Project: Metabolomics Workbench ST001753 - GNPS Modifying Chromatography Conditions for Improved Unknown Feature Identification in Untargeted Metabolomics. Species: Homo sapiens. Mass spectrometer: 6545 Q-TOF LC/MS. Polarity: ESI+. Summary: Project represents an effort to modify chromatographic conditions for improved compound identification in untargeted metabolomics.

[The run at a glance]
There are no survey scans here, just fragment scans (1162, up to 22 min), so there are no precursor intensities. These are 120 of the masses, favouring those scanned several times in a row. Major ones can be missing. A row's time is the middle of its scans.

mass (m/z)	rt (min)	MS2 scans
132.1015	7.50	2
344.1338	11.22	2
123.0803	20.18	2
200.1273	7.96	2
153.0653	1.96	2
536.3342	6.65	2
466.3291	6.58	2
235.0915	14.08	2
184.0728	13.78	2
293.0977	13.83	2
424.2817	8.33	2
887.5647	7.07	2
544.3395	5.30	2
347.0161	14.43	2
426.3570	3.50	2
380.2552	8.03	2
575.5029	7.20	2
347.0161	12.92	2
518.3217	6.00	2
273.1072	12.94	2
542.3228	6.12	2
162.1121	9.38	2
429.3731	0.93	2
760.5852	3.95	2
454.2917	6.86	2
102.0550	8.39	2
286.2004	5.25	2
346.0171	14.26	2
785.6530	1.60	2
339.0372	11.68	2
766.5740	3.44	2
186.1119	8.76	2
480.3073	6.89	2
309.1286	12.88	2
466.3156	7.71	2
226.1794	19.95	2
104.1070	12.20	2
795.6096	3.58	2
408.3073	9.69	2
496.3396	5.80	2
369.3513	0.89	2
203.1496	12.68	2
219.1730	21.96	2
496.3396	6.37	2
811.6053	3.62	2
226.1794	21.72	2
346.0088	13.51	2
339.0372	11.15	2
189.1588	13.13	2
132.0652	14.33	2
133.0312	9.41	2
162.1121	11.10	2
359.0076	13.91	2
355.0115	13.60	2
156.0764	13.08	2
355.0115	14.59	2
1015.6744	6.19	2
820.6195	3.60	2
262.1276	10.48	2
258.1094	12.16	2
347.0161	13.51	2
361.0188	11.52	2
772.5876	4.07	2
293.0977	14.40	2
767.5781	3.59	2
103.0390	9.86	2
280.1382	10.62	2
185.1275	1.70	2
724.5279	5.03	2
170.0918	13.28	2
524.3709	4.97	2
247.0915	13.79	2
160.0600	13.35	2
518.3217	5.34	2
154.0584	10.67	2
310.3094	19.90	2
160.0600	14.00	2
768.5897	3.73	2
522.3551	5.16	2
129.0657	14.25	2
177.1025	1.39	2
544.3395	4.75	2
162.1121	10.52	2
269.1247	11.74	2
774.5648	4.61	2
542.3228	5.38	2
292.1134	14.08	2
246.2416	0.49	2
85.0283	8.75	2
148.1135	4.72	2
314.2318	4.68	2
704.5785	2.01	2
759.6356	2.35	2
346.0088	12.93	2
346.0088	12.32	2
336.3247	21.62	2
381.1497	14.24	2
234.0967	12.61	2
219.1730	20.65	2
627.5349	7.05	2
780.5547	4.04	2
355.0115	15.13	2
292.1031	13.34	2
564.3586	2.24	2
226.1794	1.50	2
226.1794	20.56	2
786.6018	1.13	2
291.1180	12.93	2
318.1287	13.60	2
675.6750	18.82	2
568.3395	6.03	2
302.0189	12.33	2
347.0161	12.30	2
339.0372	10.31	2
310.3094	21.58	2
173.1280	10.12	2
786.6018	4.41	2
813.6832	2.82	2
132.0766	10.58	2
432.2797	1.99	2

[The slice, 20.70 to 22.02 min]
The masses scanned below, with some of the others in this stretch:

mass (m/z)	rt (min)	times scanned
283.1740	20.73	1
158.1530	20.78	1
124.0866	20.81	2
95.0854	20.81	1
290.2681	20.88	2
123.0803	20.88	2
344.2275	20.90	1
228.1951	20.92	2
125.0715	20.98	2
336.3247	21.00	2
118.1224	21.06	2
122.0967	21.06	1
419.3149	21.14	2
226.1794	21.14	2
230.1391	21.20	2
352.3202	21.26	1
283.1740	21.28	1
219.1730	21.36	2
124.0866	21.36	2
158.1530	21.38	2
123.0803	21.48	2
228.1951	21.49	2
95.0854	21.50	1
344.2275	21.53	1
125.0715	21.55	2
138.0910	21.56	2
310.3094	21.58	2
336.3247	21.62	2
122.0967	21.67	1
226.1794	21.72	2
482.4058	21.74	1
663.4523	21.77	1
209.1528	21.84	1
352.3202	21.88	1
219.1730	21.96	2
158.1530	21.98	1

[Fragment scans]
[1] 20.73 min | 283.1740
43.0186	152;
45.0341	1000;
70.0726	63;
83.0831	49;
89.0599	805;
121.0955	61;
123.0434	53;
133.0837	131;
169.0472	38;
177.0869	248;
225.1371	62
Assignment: Hexaethylene glycol, OCCOCCOCCOCCOCCOCCO or a close isomer (C12H26O7, [M+H]+). Class: Organooxygen compounds.
Fragment ions: 43.0186 = C2H3O+; 45.0341 = C2H5O+; 89.0599 = C4H9O2+; 123.0434 = C7H7O2+
Candidates for C12H26O7 [M+H]+, with the chance of each: Hexaethylene glycol, OCCOCCOCCOCCOCCOCCO (0.47); not listed (0.53)

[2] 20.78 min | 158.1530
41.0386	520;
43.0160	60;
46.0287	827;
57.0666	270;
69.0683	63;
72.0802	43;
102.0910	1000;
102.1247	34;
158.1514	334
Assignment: C9H20NO+; most likely C9H19NO as [M+H]+. No structure assigned.
Fragment ions: 41.0386 = C3H5+; 46.0287 = CH4NO+; 72.0802 = C4H10N+ loss of C5H10O; 102.0910 = C5H12NO+ loss of C4H8

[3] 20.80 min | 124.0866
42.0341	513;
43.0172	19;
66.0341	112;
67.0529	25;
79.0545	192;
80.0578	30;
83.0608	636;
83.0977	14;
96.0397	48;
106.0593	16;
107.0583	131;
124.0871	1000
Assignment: The ion is C6H10N3+.
Fragment ions: 42.0341 = C2H4N+ loss of C4H6N2; 66.0341 = C4H4N+ loss of C2H6N2; 83.0608 = C4H7N2+ loss of C2H3N; 124.0871 = C6H10N3+ precursor

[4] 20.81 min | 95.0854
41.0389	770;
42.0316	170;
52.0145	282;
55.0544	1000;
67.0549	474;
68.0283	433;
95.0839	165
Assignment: The ion is C7H11+.
Fragment ions: 41.0389 = C3H5+ loss of C4H6; 55.0544 = C4H7+ loss of C3H4; 67.0549 = C5H7+ loss of C2H4

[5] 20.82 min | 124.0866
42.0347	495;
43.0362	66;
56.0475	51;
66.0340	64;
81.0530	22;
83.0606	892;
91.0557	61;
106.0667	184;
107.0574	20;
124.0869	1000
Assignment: Best ion formula, uncertain: C6H10N3+. Possibly formed in the source.
Fragment ions: 42.0347 = C2H4N+ loss of C4H6N2; 66.0340 = C4H4N+ loss of C2H6N2; 83.0606 = C4H7N2+ loss of C2H3N; 124.0869 = C6H10N3+ precursor

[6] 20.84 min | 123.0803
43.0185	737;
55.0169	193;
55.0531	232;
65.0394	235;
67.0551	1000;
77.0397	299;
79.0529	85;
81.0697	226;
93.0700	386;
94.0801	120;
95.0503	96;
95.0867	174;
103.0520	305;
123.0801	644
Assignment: The ion is C8H11O+.
Fragment ions: 43.0185 = C2H3O+ loss of C6H8; 55.0169 = C3H3O+ loss of C5H8; 65.0394 = C5H5+ loss of C3H6O; 67.0551 = C5H7+ loss of C3H4O; 81.0697 = C6H9+ loss of C2H2O; 93.0700 = C7H9+ loss of CH2O; 123.0801 = C8H11O+ precursor
Candidates for C8H10O [M+H]+, with the chance of each: tetracyclo[5.1.0.01,3.04,6]octan-5-ol, OC1C2C1C1CC13CC23 (0.04); 1-methyl-3-oxatricyclo[3.2.1.02,4]oct-2(4)-ene, CC12CCC(C1)C1=C2O1 (0.03); 2,3-dimethylidenehex-4-enal, C=C(C=O)C(=C)C=CC (0.03); not listed (0.90)

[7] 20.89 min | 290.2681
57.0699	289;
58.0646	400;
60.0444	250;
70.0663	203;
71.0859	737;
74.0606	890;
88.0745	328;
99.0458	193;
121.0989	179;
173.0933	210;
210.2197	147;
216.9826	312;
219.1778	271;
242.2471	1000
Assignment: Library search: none. Tentative formulas, best first: C16H36NO3+, score 0.85. Under C16H36NO3+: fragment formulas: 242.2471 C15H32NO+, 74.0606 C3H8NO+, 71.0859 C5H11+, 60.0444 C2H6NO+, 58.0646 C3H8N+, 57.0699 C4H9+.

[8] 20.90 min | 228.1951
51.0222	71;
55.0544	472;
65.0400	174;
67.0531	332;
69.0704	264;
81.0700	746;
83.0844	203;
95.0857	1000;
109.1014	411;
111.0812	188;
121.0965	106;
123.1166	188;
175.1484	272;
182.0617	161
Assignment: The ion is C13H26NO2+.
Fragment ions: 51.0222 = C4H3+; 55.0544 = C4H7+; 69.0704 = C5H9+; 81.0700 = C6H9+; 83.0844 = C6H11+; 95.0857 = C7H11+; 109.1014 = C8H13+; 111.0812 = C7H11O+; 123.1166 = C9H15+; 175.1484 = C13H19+ loss of 2 H2O + NH3

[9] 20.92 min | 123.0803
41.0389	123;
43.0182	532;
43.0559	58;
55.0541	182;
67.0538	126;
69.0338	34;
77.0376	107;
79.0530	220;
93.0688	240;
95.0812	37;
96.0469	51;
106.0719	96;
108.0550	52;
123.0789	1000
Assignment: C8H11O+; most likely C8H10O as [M+H]+. No structure assigned.
Fragment ions: 41.0389 = C3H5+ loss of C5H6O; 43.0182 = C2H3O+ loss of C6H8; 55.0541 = C4H7+ loss of C4H4O; 67.0538 = C5H7+ loss of C3H4O; 69.0338 = C4H5O+ loss of C4H6; 77.0376 = C6H5+ loss of C2H6O; 93.0688 = C7H9+ loss of CH2O; 123.0789 = C8H11O+ precursor

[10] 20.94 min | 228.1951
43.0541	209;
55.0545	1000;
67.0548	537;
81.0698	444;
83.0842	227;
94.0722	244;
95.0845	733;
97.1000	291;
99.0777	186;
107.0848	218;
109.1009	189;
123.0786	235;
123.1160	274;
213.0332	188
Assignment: The ion is C13H26NO2+.
Fragment ions: 43.0541 = C3H7+; 55.0545 = C4H7+; 67.0548 = C5H7+; 81.0698 = C6H9+; 95.0845 = C7H11+; 107.0848 = C8H11+; 109.1009 = C8H13+; 123.1160 = C9H15+

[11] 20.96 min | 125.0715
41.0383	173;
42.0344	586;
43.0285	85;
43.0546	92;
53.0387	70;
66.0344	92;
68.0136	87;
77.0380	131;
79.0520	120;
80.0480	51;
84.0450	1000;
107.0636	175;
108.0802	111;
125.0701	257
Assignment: The ion is C6H9N2O+.
Fragment ions: 41.0383 = C3H5+ loss of C3H4N2O; 42.0344 = C2H4N+ loss of C4H5NO; 43.0546 = C3H7+ loss of C3H2N2O; 53.0387 = C4H5+ loss of C2H4N2O; 66.0344 = C4H4N+ loss of C2H5NO; 68.0136 = C3H2NO+ loss of C3H7N; 84.0450 = C4H6NO+ loss of C2H3N; 125.0701 = C6H9N2O+ precursor

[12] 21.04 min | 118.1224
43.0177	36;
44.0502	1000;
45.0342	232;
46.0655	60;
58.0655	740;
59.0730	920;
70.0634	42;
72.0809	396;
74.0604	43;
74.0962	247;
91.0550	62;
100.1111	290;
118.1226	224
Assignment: Level 3: C6H15NO | [M+H]+ | N,N-Diethylethanolamine or isomer | CCN(CC)CCO.
Fragment ions: 44.0502 = C2H6N+ loss of C4H10O; 45.0342 = C2H5O+ loss of C4H11N; 46.0655 = C2H8N+ loss of C4H8O; 58.0655 = C3H8N+ loss of C3H8O; 72.0809 = C4H10N+ loss of C2H6O; 74.0962 = C4H12N+ loss of C2H4O; 100.1111 = C6H14N+ loss of H2O; 118.1226 = C6H16NO+ precursor

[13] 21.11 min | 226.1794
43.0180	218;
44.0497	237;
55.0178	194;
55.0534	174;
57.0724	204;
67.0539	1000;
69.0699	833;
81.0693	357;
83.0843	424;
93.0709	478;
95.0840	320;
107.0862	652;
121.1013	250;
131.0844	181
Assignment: The ion is C13H24NO2+.
Fragment ions: 43.0180 = C2H3O+; 44.0497 = C2H6N+; 55.0178 = C3H3O+; 55.0534 = C4H7+; 67.0539 = C5H7+; 69.0699 = C5H9+; 81.0693 = C6H9+; 107.0862 = C8H11+; 121.1013 = C9H13+; 131.0844 = C10H11+

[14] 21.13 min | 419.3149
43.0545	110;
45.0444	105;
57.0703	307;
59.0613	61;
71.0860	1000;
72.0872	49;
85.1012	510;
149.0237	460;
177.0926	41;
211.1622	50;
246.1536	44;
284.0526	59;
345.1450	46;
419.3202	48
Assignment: C26H43O4+; most likely C26H42O4 as [M+H]+. No structure assigned. Class: Benzene and substituted derivatives.
Fragment ions: 43.0545 = C3H7+; 57.0703 = C4H9+; 71.0860 = C5H11+; 85.1012 = C6H13+; 149.0237 = C8H5O3+

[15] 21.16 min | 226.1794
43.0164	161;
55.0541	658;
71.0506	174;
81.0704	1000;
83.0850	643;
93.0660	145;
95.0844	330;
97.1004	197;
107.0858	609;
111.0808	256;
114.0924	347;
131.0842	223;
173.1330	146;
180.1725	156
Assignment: The ion is C13H24NO2+.
Fragment ions: 55.0541 = C4H7+; 81.0704 = C6H9+; 83.0850 = C6H11+; 95.0844 = C7H11+; 97.1004 = C7H13+; 107.0858 = C8H11+; 111.0808 = C7H11O+; 173.1330 = C13H17+ loss of 2 H2O + NH3

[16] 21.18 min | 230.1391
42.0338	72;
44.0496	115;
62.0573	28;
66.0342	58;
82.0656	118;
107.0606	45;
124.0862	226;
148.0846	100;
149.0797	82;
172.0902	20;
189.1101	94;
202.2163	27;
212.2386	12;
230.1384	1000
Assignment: The ion is C12H16N5+. Class: Diazines.
Fragment ions: 42.0338 = C2H4N+; 44.0496 = C2H6N+; 66.0342 = C4H4N+; 82.0656 = C5H8N+; 107.0606 = C6H7N2+; 124.0862 = C6H10N3+; 230.1384 = C12H16N5+ precursor

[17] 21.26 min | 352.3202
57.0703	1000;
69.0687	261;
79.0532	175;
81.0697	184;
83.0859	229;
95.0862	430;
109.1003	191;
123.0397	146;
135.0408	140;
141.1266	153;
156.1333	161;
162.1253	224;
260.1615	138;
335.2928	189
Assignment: The ion is C22H42NO2+.
Fragment ions: 57.0703 = C4H9+; 79.0532 = C6H7+; 81.0697 = C6H9+; 83.0859 = C6H11+; 95.0862 = C7H11+; 109.1003 = C8H13+; 141.1266 = C9H17O+; 335.2928 = C22H39O2+ loss of NH3

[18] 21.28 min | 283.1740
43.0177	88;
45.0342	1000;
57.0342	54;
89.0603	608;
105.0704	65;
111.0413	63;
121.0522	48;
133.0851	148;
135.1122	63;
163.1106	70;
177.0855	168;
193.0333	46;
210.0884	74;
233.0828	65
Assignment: Hexaethylene glycol, OCCOCCOCCOCCOCCOCCO or a close isomer (C12H26O7, [M+H]+). Class: Organooxygen compounds.
Fragment ions: 43.0177 = C2H3O+; 45.0342 = C2H5O+; 57.0342 = C3H5O+; 89.0603 = C4H9O2+; 105.0704 = C8H9+; 133.0851 = C6H13O3+; 163.1106 = C11H15O+
Candidates for C12H26O7 [M+H]+, with the chance of each: Hexaethylene glycol, OCCOCCOCCOCCOCCOCCO (0.46); not listed (0.54)

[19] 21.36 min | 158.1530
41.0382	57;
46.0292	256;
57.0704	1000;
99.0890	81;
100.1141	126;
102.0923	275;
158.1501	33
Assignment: C9H20NO+; most likely C9H19NO as [M+H]+. No structure assigned.
Fragment ions: 41.0382 = C3H5+; 46.0292 = CH4NO+; 57.0704 = C4H9+

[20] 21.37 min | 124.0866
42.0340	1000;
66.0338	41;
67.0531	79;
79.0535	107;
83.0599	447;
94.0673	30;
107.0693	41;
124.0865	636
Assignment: The ion is C6H10N3+.
Fragment ions: 42.0340 = C2H4N+ loss of C4H6N2; 66.0338 = C4H4N+ loss of C2H6N2; 83.0599 = C4H7N2+ loss of C2H3N; 124.0865 = C6H10N3+ precursor

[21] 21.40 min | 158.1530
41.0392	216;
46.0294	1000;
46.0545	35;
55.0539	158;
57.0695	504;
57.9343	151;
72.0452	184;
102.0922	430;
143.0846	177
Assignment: C9H20NO+; most likely C9H19NO as [M+H]+. No structure assigned.
Fragment ions: 41.0392 = C3H5+; 46.0294 = CH4NO+; 55.0539 = C4H7+; 57.0695 = C4H9+; 72.0452 = C3H6NO+ loss of C6H14

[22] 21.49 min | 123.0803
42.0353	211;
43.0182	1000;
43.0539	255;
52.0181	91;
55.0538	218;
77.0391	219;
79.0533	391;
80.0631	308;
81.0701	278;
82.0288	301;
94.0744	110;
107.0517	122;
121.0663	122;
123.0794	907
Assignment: The ion is C8H11O+.
Fragment ions: 43.0182 = C2H3O+ loss of C6H8; 43.0539 = C3H7+ loss of C5H4O; 55.0538 = C4H7+ loss of C4H4O; 77.0391 = C6H5+ loss of C2H6O; 79.0533 = C6H7+ loss of C2H4O; 81.0701 = C6H9+ loss of C2H2O; 123.0794 = C8H11O+ precursor

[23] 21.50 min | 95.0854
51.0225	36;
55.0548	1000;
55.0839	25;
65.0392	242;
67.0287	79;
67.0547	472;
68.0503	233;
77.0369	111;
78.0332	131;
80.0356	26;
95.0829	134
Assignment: The ion is C7H11+.
Fragment ions: 55.0548 = C4H7+ loss of C3H4; 65.0392 = C5H5+ loss of C2H6; 67.0547 = C5H7+ loss of C2H4

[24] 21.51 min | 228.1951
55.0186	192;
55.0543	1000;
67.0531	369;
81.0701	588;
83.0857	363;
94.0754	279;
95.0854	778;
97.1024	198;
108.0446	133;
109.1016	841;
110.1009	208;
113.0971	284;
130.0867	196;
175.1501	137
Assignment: The ion is C13H26NO2+.
Fragment ions: 55.0186 = C3H3O+; 55.0543 = C4H7+; 67.0531 = C5H7+; 81.0701 = C6H9+; 83.0857 = C6H11+; 95.0854 = C7H11+; 109.1016 = C8H13+; 130.0867 = C6H12NO2+ loss of C7H14

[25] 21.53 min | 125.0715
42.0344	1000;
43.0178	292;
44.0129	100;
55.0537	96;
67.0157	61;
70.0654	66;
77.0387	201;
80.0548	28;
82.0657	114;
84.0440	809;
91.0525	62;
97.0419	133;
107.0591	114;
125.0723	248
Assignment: The ion is C6H9N2O+.
Fragment ions: 42.0344 = C2H4N+ loss of C4H5NO; 43.0178 = C2H3O+ loss of C4H6N2; 44.0129 = CH2NO+ loss of C5H7N; 55.0537 = C4H7+ loss of C2H2N2O; 70.0654 = C4H8N+ loss of C2HNO; 82.0657 = C5H8N+ loss of HNCO; 84.0440 = C4H6NO+ loss of C2H3N

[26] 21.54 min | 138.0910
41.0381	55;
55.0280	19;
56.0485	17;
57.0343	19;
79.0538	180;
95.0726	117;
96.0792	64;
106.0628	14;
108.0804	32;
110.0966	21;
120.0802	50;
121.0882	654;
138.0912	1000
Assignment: C8H12NO+; most likely C8H11NO as [M+H]+. No structure assigned.
Fragment ions: 41.0381 = C3H5+ loss of C5H7NO; 79.0538 = C6H7+ loss of C2H5NO; 108.0804 = C7H10N+ loss of CH2O; 120.0802 = C8H10N+ loss of H2O; 121.0882 = C8H11N+•; 138.0912 = C8H12NO+ precursor
Candidates, with the chance of each: 2,4,6-Trimethylpyridine 1-oxide, Cc1cc(C)[n+]([O-])c(C)c1 as [M+H]+ (0.13); 1-hydroxy-2,4,5-trimethylpyridin-1-ium, Cc1cc(C)[n+](O)cc1C as [M]+ (0.13); 1-hydroxy-2,3,6-trimethylpyridin-1-ium, Cc1ccc(C)[n+](O)c1C as [M]+ (0.09); 1-hydroxy-2,3,4-trimethylpyridin-1-ium, Cc1cc[n+](O)c(C)c1C as [M]+ (0.07); 2,3,5-trimethyl-1-oxidopyridin-1-ium, Cc1cc(C)c(C)[n+]([O-])c1 as [M+H]+ (0.04); not listed (0.54)

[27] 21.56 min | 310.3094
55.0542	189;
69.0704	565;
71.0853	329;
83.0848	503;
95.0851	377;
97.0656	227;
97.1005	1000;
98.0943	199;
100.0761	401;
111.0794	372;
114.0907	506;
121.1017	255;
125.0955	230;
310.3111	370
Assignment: C20H40NO+; most likely C20H39NO as [M+H]+. No structure assigned.
Fragment ions: 55.0542 = C4H7+; 69.0704 = C5H9+; 71.0853 = C5H11+; 83.0848 = C6H11+; 95.0851 = C7H11+; 97.0656 = C6H9O+; 97.1005 = C7H13+; 100.0761 = C5H10NO+; 111.0794 = C7H11O+; 114.0907 = C6H12NO+; 121.1017 = C9H13+; 125.0955 = C8H13O+; 310.3111 = C20H40NO+ precursor

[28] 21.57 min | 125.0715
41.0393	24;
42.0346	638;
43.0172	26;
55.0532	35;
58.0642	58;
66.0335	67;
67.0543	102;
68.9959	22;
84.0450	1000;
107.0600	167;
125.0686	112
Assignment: The ion is C6H9N2O+.
Fragment ions: 42.0346 = C2H4N+ loss of C4H5NO; 58.0642 = C3H8N+ loss of C3HNO; 66.0335 = C4H4N+ loss of C2H5NO; 67.0543 = C5H7+ loss of CH2N2O; 84.0450 = C4H6NO+ loss of C2H3N; 107.0600 = C6H7N2+ loss of H2O

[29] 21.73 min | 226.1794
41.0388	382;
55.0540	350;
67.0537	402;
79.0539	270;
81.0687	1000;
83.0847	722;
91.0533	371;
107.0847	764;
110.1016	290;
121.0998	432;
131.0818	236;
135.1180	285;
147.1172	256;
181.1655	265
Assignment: Best ion formula, uncertain: C13H24NO2+.
Fragment ions: 41.0388 = C3H5+; 55.0540 = C4H7+; 67.0537 = C5H7+; 79.0539 = C6H7+; 83.0847 = C6H11+; 91.0533 = C7H7+; 107.0847 = C8H11+; 147.1172 = C11H15+

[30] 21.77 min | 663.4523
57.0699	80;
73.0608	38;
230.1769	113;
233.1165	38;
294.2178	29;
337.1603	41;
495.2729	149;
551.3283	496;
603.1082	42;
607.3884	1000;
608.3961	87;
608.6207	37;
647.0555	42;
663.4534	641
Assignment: C42H64O4P+; most likely C42H63O4P as [M+H]+. No structure assigned. Class: Organic phosphoric acids and derivatives.
Fragment ions: 57.0699 = C4H9+; 551.3283 = C34H48O4P+; 607.3884 = C38H56O4P+ loss of C4H8; 663.4534 = C42H64O4P+ precursor
Candidates for C42H63O4P [M+H]+, with the chance of each: Tris(2,4-di-tert-butylphenyl)phosphate, CC(C)(C)c1ccc(OP(=O)(Oc2ccc(C(C)(C)C)cc2C(C)(C)C)Oc2ccc(C(C)(C)C)cc2C(C)(C)C)c(C(C)(C)C)c1 (0.31); not listed (0.69)

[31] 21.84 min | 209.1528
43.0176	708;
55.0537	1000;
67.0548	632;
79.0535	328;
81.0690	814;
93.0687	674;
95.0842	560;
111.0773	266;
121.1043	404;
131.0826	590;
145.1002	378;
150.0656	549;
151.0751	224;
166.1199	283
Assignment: The ion is C13H21O2+.
Fragment ions: 43.0176 = C2H3O+; 55.0537 = C4H7+; 67.0548 = C5H7+; 79.0535 = C6H7+; 81.0690 = C6H9+; 145.1002 = C11H13+; 151.0751 = C9H11O2+ loss of C4H10
Candidates for C13H20O2 [M+H]+, with the chance of each: Isobornyl acrylate, C=CC(=O)OC1CC2CCC1(C)C2(C)C (0.10); not listed (0.90)

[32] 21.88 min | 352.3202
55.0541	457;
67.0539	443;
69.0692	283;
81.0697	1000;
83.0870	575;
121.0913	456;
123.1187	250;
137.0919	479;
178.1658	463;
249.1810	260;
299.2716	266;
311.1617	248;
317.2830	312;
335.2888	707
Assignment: The ion is C22H42NO2+.

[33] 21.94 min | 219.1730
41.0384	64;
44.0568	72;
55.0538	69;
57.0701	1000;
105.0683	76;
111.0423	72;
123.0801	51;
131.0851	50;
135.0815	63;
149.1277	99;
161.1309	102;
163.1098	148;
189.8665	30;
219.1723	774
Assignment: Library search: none. Tentative formulas, best first: C15H23O+, score 0.19. Neutral losses: C4H8 to 163.1098. Small ions: 131.0851 C10H11+, 57.0701 C4H9+, 55.0538 C4H7+, 41.0384 C3H5+.

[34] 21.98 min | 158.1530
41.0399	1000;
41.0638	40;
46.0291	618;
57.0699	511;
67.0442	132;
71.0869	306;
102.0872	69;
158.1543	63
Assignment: Best ion formula, uncertain: C9H20NO+. A better scan would help confirm this.

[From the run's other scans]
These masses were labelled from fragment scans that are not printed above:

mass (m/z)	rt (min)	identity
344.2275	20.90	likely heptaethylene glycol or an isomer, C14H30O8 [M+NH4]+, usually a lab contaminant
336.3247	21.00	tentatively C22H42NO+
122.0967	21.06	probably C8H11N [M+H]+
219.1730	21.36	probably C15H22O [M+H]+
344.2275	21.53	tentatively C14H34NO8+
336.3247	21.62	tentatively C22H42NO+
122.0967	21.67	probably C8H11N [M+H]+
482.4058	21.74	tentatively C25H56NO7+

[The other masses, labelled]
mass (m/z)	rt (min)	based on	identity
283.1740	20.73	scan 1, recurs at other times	Hexaethylene glycol or an isomer, C12H26O7 [M+H]+, usually a lab contaminant (perhaps background, or a peak's tail)
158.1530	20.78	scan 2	probably C9H19NO [M+H]+
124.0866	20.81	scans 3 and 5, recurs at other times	C6H10N3+ (perhaps background, or a peak's tail)
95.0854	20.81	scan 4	C7H11+
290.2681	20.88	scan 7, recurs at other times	not assigned (perhaps background, or a peak's tail)
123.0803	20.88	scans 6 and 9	probably C8H10O [M+H]+
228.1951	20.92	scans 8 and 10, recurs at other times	C13H26NO2+ (perhaps background, or a peak's tail)
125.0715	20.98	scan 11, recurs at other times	C6H9N2O+ (perhaps background, or a peak's tail)
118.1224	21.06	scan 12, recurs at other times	tentatively N,N-Diethylethanolamine or an isomer, C6H15NO [M+H]+, usually a lab contaminant (perhaps background, or a peak's tail)
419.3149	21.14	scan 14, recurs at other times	probably C26H42O4 [M+H]+ (perhaps background, or a peak's tail)
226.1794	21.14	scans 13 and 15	C13H24NO2+
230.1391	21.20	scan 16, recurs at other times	C12H16N5+ (perhaps background, or a peak's tail)
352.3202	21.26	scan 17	C22H42NO2+
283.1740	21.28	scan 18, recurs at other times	Hexaethylene glycol or an isomer, C12H26O7 [M+H]+, usually a lab contaminant (perhaps background, or a peak's tail)
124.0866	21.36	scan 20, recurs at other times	C6H10N3+ (perhaps background, or a peak's tail)
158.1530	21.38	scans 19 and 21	probably C9H19NO [M+H]+
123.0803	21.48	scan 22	C8H11O+
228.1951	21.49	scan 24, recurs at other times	C13H26NO2+ (perhaps background, or a peak's tail)
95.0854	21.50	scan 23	C7H11+
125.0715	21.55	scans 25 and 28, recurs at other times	C6H9N2O+ (perhaps background, or a peak's tail)
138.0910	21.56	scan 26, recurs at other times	probably C8H11NO [M+H]+ (perhaps background, or a peak's tail)
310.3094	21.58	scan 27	probably C20H39NO [M+H]+
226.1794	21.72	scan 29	tentatively C13H24NO2+
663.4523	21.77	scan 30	probably C42H63O4P [M+H]+
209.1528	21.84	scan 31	C13H21O2+
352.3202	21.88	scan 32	probably C22H42NO2+
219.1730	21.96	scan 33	not assigned
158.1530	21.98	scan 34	tentatively C9H20NO+